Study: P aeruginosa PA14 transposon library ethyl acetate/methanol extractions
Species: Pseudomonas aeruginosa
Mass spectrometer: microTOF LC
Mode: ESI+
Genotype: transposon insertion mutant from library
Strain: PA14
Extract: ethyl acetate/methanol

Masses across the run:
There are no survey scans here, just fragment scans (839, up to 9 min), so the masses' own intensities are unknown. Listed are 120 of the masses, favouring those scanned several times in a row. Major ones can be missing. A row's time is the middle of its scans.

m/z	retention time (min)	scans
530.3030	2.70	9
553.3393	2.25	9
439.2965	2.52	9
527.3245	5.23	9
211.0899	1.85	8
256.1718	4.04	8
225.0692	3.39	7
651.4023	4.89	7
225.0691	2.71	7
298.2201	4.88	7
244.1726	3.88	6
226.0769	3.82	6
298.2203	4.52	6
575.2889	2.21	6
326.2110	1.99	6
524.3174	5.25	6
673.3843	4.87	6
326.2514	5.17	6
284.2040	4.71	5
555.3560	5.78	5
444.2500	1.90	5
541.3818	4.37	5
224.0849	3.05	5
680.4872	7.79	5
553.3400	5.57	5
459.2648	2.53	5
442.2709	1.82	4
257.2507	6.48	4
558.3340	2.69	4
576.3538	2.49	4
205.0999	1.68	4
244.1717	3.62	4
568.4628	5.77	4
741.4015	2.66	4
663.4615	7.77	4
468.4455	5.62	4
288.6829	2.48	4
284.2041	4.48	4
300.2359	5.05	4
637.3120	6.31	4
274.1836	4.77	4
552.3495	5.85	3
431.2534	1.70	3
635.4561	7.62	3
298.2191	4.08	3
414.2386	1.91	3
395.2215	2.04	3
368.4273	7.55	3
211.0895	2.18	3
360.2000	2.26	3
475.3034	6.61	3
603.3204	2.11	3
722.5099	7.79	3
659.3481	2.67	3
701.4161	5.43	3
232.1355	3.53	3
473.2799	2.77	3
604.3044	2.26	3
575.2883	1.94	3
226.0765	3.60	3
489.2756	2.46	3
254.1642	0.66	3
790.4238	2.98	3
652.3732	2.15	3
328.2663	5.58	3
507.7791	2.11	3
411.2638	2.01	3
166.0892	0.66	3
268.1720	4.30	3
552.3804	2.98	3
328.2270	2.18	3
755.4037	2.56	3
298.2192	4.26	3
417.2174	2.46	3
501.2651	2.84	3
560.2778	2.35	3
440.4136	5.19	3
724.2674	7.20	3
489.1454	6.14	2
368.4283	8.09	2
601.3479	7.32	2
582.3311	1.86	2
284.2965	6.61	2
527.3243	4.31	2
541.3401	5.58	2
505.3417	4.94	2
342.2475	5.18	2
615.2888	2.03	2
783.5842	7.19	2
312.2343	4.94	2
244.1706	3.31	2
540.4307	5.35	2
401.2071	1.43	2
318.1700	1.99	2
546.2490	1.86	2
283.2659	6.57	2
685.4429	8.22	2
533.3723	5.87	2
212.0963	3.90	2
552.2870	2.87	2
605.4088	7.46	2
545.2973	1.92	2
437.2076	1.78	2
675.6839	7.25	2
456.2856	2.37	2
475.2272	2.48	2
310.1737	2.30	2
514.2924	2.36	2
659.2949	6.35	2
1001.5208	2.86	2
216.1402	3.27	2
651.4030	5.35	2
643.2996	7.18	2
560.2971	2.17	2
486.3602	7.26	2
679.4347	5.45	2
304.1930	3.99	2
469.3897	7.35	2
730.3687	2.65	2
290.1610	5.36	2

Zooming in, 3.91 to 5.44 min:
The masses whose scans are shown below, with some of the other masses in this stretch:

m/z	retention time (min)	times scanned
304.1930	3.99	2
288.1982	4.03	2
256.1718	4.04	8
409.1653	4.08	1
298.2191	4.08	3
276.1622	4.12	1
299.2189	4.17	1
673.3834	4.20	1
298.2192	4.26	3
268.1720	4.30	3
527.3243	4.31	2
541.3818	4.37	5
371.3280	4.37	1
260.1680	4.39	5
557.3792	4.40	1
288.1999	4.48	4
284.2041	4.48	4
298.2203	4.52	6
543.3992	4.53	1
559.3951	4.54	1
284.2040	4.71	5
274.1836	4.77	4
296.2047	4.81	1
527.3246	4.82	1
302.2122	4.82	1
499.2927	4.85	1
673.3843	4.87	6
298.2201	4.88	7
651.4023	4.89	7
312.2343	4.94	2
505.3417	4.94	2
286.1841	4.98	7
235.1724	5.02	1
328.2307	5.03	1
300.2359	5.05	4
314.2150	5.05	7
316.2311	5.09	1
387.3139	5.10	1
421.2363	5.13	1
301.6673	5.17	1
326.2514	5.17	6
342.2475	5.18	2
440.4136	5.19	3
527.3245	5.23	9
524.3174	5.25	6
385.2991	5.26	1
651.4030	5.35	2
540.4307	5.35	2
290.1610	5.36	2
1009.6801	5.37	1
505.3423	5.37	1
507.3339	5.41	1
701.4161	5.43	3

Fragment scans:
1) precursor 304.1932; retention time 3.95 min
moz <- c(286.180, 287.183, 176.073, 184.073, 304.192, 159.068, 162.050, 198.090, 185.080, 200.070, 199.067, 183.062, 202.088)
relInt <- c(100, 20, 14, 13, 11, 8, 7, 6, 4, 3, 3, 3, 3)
Tentative composition C18H26NO3+.
Peak formulas, by exact mass:
176.073 C10H10NO2+
286.180 C18H24NO2+ (loss of H2O)
304.192 precursor

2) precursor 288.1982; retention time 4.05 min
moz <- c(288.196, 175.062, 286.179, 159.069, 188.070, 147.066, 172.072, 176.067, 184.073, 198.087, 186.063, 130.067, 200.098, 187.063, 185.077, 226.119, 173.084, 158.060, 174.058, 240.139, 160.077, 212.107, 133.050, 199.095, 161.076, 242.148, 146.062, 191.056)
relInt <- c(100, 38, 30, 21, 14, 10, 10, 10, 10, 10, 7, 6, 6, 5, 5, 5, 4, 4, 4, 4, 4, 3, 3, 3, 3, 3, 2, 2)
Tentative composition C18H26NO2+.

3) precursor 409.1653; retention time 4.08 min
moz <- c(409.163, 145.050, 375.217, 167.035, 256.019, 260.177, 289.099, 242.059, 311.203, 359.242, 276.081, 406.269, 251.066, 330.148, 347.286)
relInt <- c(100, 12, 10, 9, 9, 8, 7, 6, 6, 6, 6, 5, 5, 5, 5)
Tentative composition C22H26NaO6+. Another ion of the same compound would help confirm this.
Peak formulas, by exact mass:
145.050 C6H9O4+
167.035 C8H7O4+
251.066 C14H12NaO3+
409.163 precursor

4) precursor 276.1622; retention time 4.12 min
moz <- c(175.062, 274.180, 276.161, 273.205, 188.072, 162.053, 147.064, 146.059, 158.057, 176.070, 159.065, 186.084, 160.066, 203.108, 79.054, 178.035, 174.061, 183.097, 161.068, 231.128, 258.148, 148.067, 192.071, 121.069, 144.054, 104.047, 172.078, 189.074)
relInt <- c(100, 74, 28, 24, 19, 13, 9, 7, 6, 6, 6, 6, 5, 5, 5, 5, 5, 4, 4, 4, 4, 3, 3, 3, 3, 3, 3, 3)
C16H22NO3+; most likely C16H21NO3 as [M+H]+. No structure assigned. Class: Quinolines and derivatives.
Peak formulas, by exact mass:
79.054 C6H7+
146.059 C9H8NO+
162.053 C9H8NO2+
176.070 C10H10NO2+
188.072 C11H10NO2+ (loss of C5H12O)
203.108 C13H15O2+ (loss of C3H7NO)
258.148 C16H20NO2+ (loss of H2O)
276.161 precursor
Ranked candidates:
2-heptyl-1,3-dihydroxyquinolin-4-one, CCCCCCCc1c(O)c(=O)c2ccccc2n1O as [M+H]+ 0.14
1-hydroxy-2-(7-hydroxyheptyl)quinolin-1-ium-4-ol, OCCCCCCCc1cc(O)c2ccccc2[n+]1O as [M+H]+ 0.11
3-hydroxy-2-(7-hydroxyheptyl)-1H-quinolin-4-one, OCCCCCCCc1nc2ccccc2c(O)c1O as [M+H]+ (in silico) 0.11
something else 0.64

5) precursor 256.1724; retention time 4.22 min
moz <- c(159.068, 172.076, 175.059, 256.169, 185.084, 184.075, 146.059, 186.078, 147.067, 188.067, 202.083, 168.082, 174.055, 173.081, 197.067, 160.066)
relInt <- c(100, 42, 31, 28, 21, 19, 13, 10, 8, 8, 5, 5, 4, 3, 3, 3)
Probably not a sample metabolite as such: calcium adduct ion, CaC13H28O2+.

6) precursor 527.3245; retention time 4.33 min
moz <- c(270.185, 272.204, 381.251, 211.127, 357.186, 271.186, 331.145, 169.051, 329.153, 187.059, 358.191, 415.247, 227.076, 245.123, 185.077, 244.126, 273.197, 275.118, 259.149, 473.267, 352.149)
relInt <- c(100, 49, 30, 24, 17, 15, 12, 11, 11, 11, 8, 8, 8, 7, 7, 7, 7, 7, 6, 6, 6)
Tentatively Rha-C10-C10, CCCCCCCC(CC(=O)O)OC(=O)CC(CCCCCCC)OC1OC(C)C(O)C(O)C1O or a related isomer (C26H48O9, [M+Na]+). This scan alone may not settle the call.
Peak formulas, by exact mass:
169.051 C8H9O4+
185.077 C7H14NaO4+
227.076 C7H15O8+
357.186 C16H30NaO7+
381.251 C18H37O8+
473.267 C22H42NaO9+ (loss of C4H6)

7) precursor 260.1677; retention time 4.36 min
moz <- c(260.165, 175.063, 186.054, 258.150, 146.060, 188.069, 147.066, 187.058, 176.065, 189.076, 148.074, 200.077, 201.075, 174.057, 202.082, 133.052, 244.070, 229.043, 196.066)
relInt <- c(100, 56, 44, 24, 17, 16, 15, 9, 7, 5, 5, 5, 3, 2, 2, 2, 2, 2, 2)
C16H22NO2+; most likely C16H21NO2 as [M+H]+. No structure assigned.
Peak formulas, by exact mass:
146.060 C9H8NO+
188.069 C11H10NO2+ (loss of C5H12)
260.165 precursor
Ranked candidates for C16H21NO2 [M+H]+:
2-heptyl-3-hydroxy-4(1H)-Quinolone, CCCCCCCc1nc2ccccc2c(O)c1O 0.38
something else 0.62

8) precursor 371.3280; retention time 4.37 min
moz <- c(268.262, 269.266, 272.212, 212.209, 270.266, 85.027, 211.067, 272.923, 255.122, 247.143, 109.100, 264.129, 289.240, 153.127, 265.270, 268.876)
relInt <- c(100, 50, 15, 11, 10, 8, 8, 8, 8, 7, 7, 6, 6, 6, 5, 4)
Tentative composition C21H43N2O3+.
Peak formulas, by exact mass:
85.027 C4H5O2+
109.100 C8H13+
153.127 C10H17O+
268.262 C17H34NO+

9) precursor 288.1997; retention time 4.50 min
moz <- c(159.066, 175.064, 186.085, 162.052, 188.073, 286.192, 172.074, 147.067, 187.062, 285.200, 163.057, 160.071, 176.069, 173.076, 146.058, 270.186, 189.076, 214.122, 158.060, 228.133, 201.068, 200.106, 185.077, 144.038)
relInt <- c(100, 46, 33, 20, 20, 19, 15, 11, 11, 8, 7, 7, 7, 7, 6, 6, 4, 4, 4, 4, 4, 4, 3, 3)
Tentative composition C18H26NO2+. This scan alone may not settle the call.
Peak formulas, by exact mass:
146.058 C9H8NO+
172.074 C11H10NO+
188.073 C11H10NO2+
214.122 C14H16NO+ (loss of C4H10O)
270.186 C18H24NO+ (loss of H2O)

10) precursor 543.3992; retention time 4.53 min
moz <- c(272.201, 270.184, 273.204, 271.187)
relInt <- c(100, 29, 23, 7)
Tentative composition C36H51N2O2+.
Peak formulas, by exact mass:
270.184 C18H24NO+
272.201 C18H26NO+

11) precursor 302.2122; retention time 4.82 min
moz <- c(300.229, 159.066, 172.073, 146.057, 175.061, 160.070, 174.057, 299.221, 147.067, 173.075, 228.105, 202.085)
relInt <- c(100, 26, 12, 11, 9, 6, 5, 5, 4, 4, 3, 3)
Composition C19H28NO2+; not identified further. This scan alone may not settle the call. Much of the strong signal is not assigned to this ion.

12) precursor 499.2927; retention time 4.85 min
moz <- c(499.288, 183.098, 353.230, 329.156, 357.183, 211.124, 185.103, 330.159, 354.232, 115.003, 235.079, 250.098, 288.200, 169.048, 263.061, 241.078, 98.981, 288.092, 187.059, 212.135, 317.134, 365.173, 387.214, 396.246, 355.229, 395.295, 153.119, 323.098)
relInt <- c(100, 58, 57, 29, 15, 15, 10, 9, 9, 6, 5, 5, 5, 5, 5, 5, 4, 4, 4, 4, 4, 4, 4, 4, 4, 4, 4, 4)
Tentatively CCCCCCCC(CC(=O)O)OC(=O)CC(CCCCC)OC1OC(C)C(O)C(O)C1O or a related isomer (C24H44O9, [M+Na]+). Class: Fatty Acyls.
Peak formulas, by exact mass:
115.003 C4H3O4+
183.098 C8H16NaO3+
353.230 C18H34NaO5+
499.288 precursor
Ranked candidates for C24H44O9 [M+Na]+:
CCCCCCCC(CC(=O)O)OC(=O)CC(CCCCC)OC1OC(C)C(O)C(O)C1O 0.23
CCCCCCCC(CC(=O)OC(CCCCC)CC(=O)O)OC1OC(C)C(O)C(O)C1O (in silico) 0.04
something else 0.73

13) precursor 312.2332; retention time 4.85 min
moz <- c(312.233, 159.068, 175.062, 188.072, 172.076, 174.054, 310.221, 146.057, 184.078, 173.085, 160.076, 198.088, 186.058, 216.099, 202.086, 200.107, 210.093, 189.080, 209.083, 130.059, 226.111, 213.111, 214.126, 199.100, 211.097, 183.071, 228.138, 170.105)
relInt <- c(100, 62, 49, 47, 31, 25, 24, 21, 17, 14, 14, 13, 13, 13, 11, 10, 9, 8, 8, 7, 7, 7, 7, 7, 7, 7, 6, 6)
Tentative composition C21H30NO+. This scan alone may not settle the call. Much of the strong signal is not assigned to this ion.

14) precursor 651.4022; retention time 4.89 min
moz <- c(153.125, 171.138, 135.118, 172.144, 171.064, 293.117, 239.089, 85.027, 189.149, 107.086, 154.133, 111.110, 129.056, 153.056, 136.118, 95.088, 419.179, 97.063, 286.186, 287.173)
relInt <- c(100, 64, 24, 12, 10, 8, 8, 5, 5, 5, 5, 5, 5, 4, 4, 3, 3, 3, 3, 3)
C32H59O13+; most likely C32H58O13 as [M+H]+. No structure assigned. Much of the strong signal is not assigned to this ion.

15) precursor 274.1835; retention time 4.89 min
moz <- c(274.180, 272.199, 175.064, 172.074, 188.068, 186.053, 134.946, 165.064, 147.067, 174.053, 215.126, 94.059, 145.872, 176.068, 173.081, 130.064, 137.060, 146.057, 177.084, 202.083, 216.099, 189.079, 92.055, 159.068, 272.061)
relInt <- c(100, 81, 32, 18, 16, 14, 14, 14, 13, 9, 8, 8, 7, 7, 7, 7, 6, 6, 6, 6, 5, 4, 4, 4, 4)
Tentative composition C17H24NO2+. This scan alone may not settle the call.

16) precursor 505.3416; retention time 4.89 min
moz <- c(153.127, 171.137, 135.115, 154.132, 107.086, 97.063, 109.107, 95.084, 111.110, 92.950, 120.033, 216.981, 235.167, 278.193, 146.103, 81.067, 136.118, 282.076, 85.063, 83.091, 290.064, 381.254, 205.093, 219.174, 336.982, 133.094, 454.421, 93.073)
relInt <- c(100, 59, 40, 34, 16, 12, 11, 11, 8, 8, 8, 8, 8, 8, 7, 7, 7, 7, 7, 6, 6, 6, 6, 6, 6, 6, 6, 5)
Likely Rha-C10-C10, CCCCCCCC(CC(=O)O)OC(=O)CC(CCCCCCC)OC1OC(C)C(O)C(O)C1O or a close isomer (C26H48O9, [M+H]+).
Peak formulas, by exact mass:
95.084 C7H11+
107.086 C8H11+
135.115 C10H15+
153.127 C10H17O+
171.137 C10H19O2+
219.174 C15H23O+
235.167 C15H23O2+

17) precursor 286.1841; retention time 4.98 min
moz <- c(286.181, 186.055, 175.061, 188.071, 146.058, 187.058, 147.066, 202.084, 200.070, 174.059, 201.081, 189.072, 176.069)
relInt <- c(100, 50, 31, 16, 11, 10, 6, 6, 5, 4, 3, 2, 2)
Probably not a sample metabolite as such: calcium adduct ion, CaC17H28N+.

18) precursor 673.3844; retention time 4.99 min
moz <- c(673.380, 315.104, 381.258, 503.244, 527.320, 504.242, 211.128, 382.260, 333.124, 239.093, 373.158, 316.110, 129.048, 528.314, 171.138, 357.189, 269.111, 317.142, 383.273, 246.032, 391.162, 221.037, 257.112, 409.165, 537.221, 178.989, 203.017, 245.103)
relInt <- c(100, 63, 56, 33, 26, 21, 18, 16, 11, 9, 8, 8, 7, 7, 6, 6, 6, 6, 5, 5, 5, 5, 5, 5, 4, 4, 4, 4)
Appears at about the same time as scan 14, and the two masses fit one molecule, C32H58O13, as [M+H]+ there and [M+Na]+ here. Tentatively Rha-Rha-C10-C10, CCCCCCCC(CC(=O)O)OC(=O)CC(CCCCCCC)OC1OC(C)C(O)C(O)C1OC1OC(C)C(O)C(O)C1O or a related isomer (C32H58O13, [M+Na]+). Class: Fatty Acyls. This scan alone may not settle the call.
Peak formulas, by exact mass:
171.138 C10H19O2+
211.128 C10H20NaO3+
239.093 C12H15O5+
245.103 C11H17O6+
381.258 C20H38NaO5+
383.273 C20H40NaO5+
391.162 C17H27O10+
409.165 C15H30NaO11+
527.320 C26H48NaO9+
673.380 precursor

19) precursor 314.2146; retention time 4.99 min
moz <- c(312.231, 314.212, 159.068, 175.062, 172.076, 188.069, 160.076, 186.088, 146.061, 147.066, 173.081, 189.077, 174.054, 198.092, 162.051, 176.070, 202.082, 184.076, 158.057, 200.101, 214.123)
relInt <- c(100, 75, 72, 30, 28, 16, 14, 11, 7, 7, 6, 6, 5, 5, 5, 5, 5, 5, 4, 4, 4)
C20H28NO2+; most likely C20H27NO2 as [M+H]+. No structure assigned. Class: Quinolines and derivatives.
Peak formulas, by exact mass:
146.061 C9H8NO+
160.076 C10H10NO+
172.076 C11H10NO+
174.054 C10H8NO2+
176.070 C10H10NO2+
184.076 C12H10NO+
188.069 C11H10NO2+
198.092 C13H12NO+
314.212 precursor
Ranked candidates for C20H27NO2 [M+H]+:
1-hydroxy-2-[(Z)-undec-4-enyl]quinolin-4-one, CCCCCCC=CCCCc1cc(=O)c2ccccc2n1O 0.27
1-methoxy-3-methyl-2-[(E)-non-2-enyl]quinolin-4-one, CCCCCCC=CCc1c(C)c(=O)c2ccccc2n1OC 0.04
something else 0.69

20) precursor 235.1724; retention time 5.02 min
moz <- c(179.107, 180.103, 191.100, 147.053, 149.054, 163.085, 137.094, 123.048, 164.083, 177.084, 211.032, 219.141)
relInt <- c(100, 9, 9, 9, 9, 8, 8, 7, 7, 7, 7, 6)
[M+H]+ of C15H22O2; best candidate, uncertain: 3,5-Ditert-butyl-4-hydroxybenzaldehyde, CC(C)(C)c1cc(C=O)cc(C(C)(C)C)c1O. This scan alone may not settle the call.
Peak formulas, by exact mass:
137.094 C9H13O+ (loss of C6H10O)
179.107 C11H15O2+ (loss of C4H8)
Ranked candidates for C15H22O2 [M+H]+:
3,5-Ditert-butyl-4-hydroxybenzaldehyde, CC(C)(C)c1cc(C=O)cc(C(C)(C)C)c1O 0.65
3,5-Di-tert-butylsalicylaldehyde, CC(C)(C)c1cc(C=O)c(O)c(C(C)(C)C)c1 0.10
something else 0.25

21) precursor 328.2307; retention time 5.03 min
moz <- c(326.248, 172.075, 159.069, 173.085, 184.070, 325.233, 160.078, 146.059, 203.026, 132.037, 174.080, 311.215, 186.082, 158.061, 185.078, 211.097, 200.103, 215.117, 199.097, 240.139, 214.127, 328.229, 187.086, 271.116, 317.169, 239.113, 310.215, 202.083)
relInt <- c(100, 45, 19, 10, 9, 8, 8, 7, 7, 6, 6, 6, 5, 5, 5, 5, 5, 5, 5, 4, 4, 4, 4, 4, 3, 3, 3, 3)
Tentative composition C21H30NO2+. This scan alone may not settle the call.

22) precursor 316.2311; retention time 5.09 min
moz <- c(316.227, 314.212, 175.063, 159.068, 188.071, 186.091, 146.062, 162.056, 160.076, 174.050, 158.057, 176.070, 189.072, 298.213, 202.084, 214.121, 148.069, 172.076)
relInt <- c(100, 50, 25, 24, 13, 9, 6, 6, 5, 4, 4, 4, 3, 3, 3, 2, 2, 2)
C20H30NO2+; most likely C20H29NO2 as [M+H]+. No structure assigned. Class: Quinolines and derivatives.
Peak formulas, by exact mass:
160.076 C10H10NO+
162.056 C9H8NO2+
176.070 C10H10NO2+
186.091 C12H12NO+
188.071 C11H10NO2+
202.084 C12H12NO2+
214.121 C14H16NO+
298.213 C20H28NO+ (loss of H2O)
316.227 precursor
Ranked candidates for C20H29NO2 [M+H]+:
1-hydroxy-2-undecylquinolin-4-one, CCCCCCCCCCCc1cc(=O)c2ccccc2n1O 0.46
3-hydroxy-2-undecyl-1H-quinolin-4-one, CCCCCCCCCCCc1[nH]c2ccccc2c(=O)c1O 0.06
2-decyl-1-hydroxy-3-methylquinolin-4-one, CCCCCCCCCCc1c(C)c(=O)c2ccccc2n1O 0.04
something else 0.44

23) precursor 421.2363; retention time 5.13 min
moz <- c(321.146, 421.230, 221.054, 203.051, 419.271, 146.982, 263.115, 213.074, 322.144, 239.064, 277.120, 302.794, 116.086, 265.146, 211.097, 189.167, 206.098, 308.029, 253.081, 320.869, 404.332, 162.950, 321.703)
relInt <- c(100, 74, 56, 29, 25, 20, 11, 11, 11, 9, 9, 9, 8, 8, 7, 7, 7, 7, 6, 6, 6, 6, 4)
[M+Na]+ of C18H39O7P; best candidate, uncertain: Tri(butoxyethyl)phosphate, CCCCOCCOP(=O)(OCCOCCCC)OCCOCCCC. This scan alone may not settle the call.
Peak formulas, by exact mass:
211.097 C11H15O4+
239.064 C6H17NaO6P+
277.120 C10H23NaO5P+
321.146 C12H27NaO6P+
421.230 precursor
Ranked candidates for C18H39O7P [M+Na]+:
Tri(butoxyethyl)phosphate, CCCCOCCOP(=O)(OCCOCCCC)OCCOCCCC 0.59
something else 0.41

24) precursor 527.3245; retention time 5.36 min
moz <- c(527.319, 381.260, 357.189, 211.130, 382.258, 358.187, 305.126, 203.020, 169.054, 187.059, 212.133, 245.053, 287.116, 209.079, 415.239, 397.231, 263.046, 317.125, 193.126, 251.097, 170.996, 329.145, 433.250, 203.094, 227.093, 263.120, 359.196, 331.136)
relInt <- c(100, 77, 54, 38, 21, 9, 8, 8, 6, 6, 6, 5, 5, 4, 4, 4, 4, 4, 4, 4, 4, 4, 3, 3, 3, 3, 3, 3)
Likely Rha-C10-C10, CCCCCCCC(CC(=O)O)OC(=O)CC(CCCCCCC)OC1OC(C)C(O)C(O)C1O or a close isomer (C26H48O9, [M+Na]+). Class: Fatty Acyls.
Peak formulas, by exact mass:
203.020 C7H7O7+
203.094 C9H15O5+
227.093 C11H15O5+
305.126 C13H21O8+
317.125 C14H21O8+
381.260 C20H38NaO5+
527.319 precursor

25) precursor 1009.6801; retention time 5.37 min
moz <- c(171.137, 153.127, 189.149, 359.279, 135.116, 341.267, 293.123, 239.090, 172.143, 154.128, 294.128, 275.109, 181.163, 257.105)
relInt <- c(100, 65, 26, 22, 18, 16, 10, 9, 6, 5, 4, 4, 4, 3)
Tentatively Rha-C10-C10, CCCCCCCC(CC(=O)O)OC(=O)CC(CCCCCCC)OC1OC(C)C(O)C(O)C1O or a related isomer (C26H48O9, [2M+H]+). Another ion of the same compound would help confirm this.
Peak formulas, by exact mass:
135.116 C10H15+
153.127 C10H17O+
171.137 C10H19O2+
189.149 C10H21O3+
239.090 C12H15O5+
293.123 C12H21O8+
341.267 C20H37O4+
359.279 C20H39O5+

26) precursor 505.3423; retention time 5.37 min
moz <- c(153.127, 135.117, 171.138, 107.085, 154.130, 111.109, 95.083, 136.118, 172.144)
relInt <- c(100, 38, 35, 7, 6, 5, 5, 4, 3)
Appears at about the same time as scan 25, and the two masses fit one molecule, C26H48O9, as [2M+H]+ there and [M+H]+ here. Likely Rha-C10-C10, CCCCCCCC(CC(=O)O)OC(=O)CC(CCCCCCC)OC1OC(C)C(O)C(O)C1O or a close isomer (C26H48O9, [M+H]+). Class: Fatty Acyls.
Peak formulas, by exact mass:
107.085 C8H11+
135.117 C10H15+
153.127 C10H17O+
171.138 C10H19O2+

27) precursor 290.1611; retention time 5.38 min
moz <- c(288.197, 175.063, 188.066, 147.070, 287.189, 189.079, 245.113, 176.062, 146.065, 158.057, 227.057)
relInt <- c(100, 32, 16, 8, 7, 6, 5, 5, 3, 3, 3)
Tentative composition C14H20N5O2+. Much of the strong signal is not assigned to this ion.

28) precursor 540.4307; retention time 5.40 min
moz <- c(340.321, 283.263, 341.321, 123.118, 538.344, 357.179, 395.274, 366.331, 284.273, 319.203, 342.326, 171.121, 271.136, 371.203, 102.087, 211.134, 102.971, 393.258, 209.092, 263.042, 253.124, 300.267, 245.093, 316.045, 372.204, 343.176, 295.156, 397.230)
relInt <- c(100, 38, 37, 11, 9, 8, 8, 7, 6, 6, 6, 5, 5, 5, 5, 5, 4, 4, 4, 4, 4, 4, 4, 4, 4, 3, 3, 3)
C31H58NO6+; most likely C31H57NO6 as [M+H]+. No structure assigned. Class: Fatty Acyls. This scan alone may not settle the call.
Peak formulas, by exact mass:
123.118 C9H15+
211.134 C12H19O3+
253.124 C17H17O2+
283.263 C18H35O2+
340.321 C21H42NO2+
Ranked candidates for C31H57NO6 [M+H]+:
CCCCCCCCCCCCCCCC(=O)OCCN1C(C)(C)CC(OC(=O)CCC(=O)O)CC1(C)C (in silico) 0.18
something else 0.82

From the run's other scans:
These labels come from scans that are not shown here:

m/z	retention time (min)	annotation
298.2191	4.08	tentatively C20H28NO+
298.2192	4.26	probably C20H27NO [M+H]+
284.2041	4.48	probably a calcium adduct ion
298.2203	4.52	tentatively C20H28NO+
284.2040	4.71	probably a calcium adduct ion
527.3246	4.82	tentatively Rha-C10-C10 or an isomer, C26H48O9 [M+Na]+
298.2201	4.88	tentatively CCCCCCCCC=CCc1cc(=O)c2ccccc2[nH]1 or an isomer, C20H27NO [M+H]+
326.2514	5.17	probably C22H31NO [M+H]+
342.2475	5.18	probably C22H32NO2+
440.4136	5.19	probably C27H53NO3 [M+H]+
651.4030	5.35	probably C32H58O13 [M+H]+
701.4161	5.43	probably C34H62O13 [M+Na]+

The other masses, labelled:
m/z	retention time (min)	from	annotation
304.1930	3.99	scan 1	tentatively C18H26NO3+
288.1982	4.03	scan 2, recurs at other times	tentatively C18H26NO2+ (perhaps background, or a peak's tail)
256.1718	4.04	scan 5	probably a calcium adduct ion
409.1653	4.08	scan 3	tentatively C22H26NaO6+
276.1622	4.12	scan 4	probably C16H21NO3 [M+H]+
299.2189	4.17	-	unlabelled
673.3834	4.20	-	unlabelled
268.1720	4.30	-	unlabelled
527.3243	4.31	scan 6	tentatively Rha-C10-C10 or an isomer, C26H48O9 [M+Na]+
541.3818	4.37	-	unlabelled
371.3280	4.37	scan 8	tentatively C21H43N2O3+
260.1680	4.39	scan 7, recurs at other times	probably C16H21NO2 [M+H]+ (perhaps background, or a peak's tail)
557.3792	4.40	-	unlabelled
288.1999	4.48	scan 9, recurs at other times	tentatively C18H26NO2+ (perhaps background, or a peak's tail)
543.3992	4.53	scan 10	tentatively C36H51N2O2+
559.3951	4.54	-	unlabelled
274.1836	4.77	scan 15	tentatively C17H24NO2+
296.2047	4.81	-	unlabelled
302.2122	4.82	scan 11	probably C19H28NO2+ (the spectrum may be mixed)
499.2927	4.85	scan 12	tentatively CCCCCCCC(CC(=O)O)OC(=O)CC(CCCCC)OC1OC(C)C(O)C(O)C1O or an isomer, C24H44O9 [M+Na]+
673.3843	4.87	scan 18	tentatively Rha-Rha-C10-C10 or an isomer, C32H58O13 [M+Na]+
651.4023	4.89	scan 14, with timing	probably [M+H]+ of the molecule that gives 673.3843 (tentatively Rha-Rha-C10-C10 or an isomer)
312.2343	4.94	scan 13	tentatively C21H30NO+ (the spectrum may be mixed)
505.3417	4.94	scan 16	likely Rha-C10-C10 or an isomer, C26H48O9 [M+H]+
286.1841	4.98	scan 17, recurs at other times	probably a calcium adduct ion (perhaps background, or a peak's tail)
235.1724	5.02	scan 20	tentatively 3,5-Ditert-butyl-4-hydroxybenzaldehyde, C15H22O2 [M+H]+, usually a lab contaminant
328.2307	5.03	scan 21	tentatively C21H30NO2+
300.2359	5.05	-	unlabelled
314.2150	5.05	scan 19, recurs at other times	probably C20H27NO2 [M+H]+ (perhaps background, or a peak's tail)
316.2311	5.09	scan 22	probably C20H29NO2 [M+H]+
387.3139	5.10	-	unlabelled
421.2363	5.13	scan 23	tentatively Tri(butoxyethyl)phosphate, C18H39O7P [M+Na]+, usually a lab contaminant
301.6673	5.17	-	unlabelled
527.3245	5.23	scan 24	likely Rha-C10-C10 or an isomer, C26H48O9 [M+Na]+
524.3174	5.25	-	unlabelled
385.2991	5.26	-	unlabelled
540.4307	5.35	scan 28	probably C31H57NO6 [M+H]+
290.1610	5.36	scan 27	tentatively C14H20N5O2+ (the spectrum may be mixed)
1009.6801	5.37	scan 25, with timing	probably [2M+H]+ of the molecule that gives 505.3423 (likely Rha-C10-C10 or an isomer)
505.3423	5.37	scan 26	likely Rha-C10-C10 or an isomer, C26H48O9 [M+H]+
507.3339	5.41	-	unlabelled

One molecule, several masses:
- At 4.87 min, 2 masses probably come from one molecule, tentatively Rha-Rha-C10-C10 or an isomer (C32H58O13): 673.3843 [M+Na]+ and 651.4023 [M+H]+.
- At 5.37 min, 2 masses probably come from one molecule, likely Rha-C10-C10 or an isomer (C26H48O9): 505.3423 [M+H]+ and 1009.6801 [2M+H]+.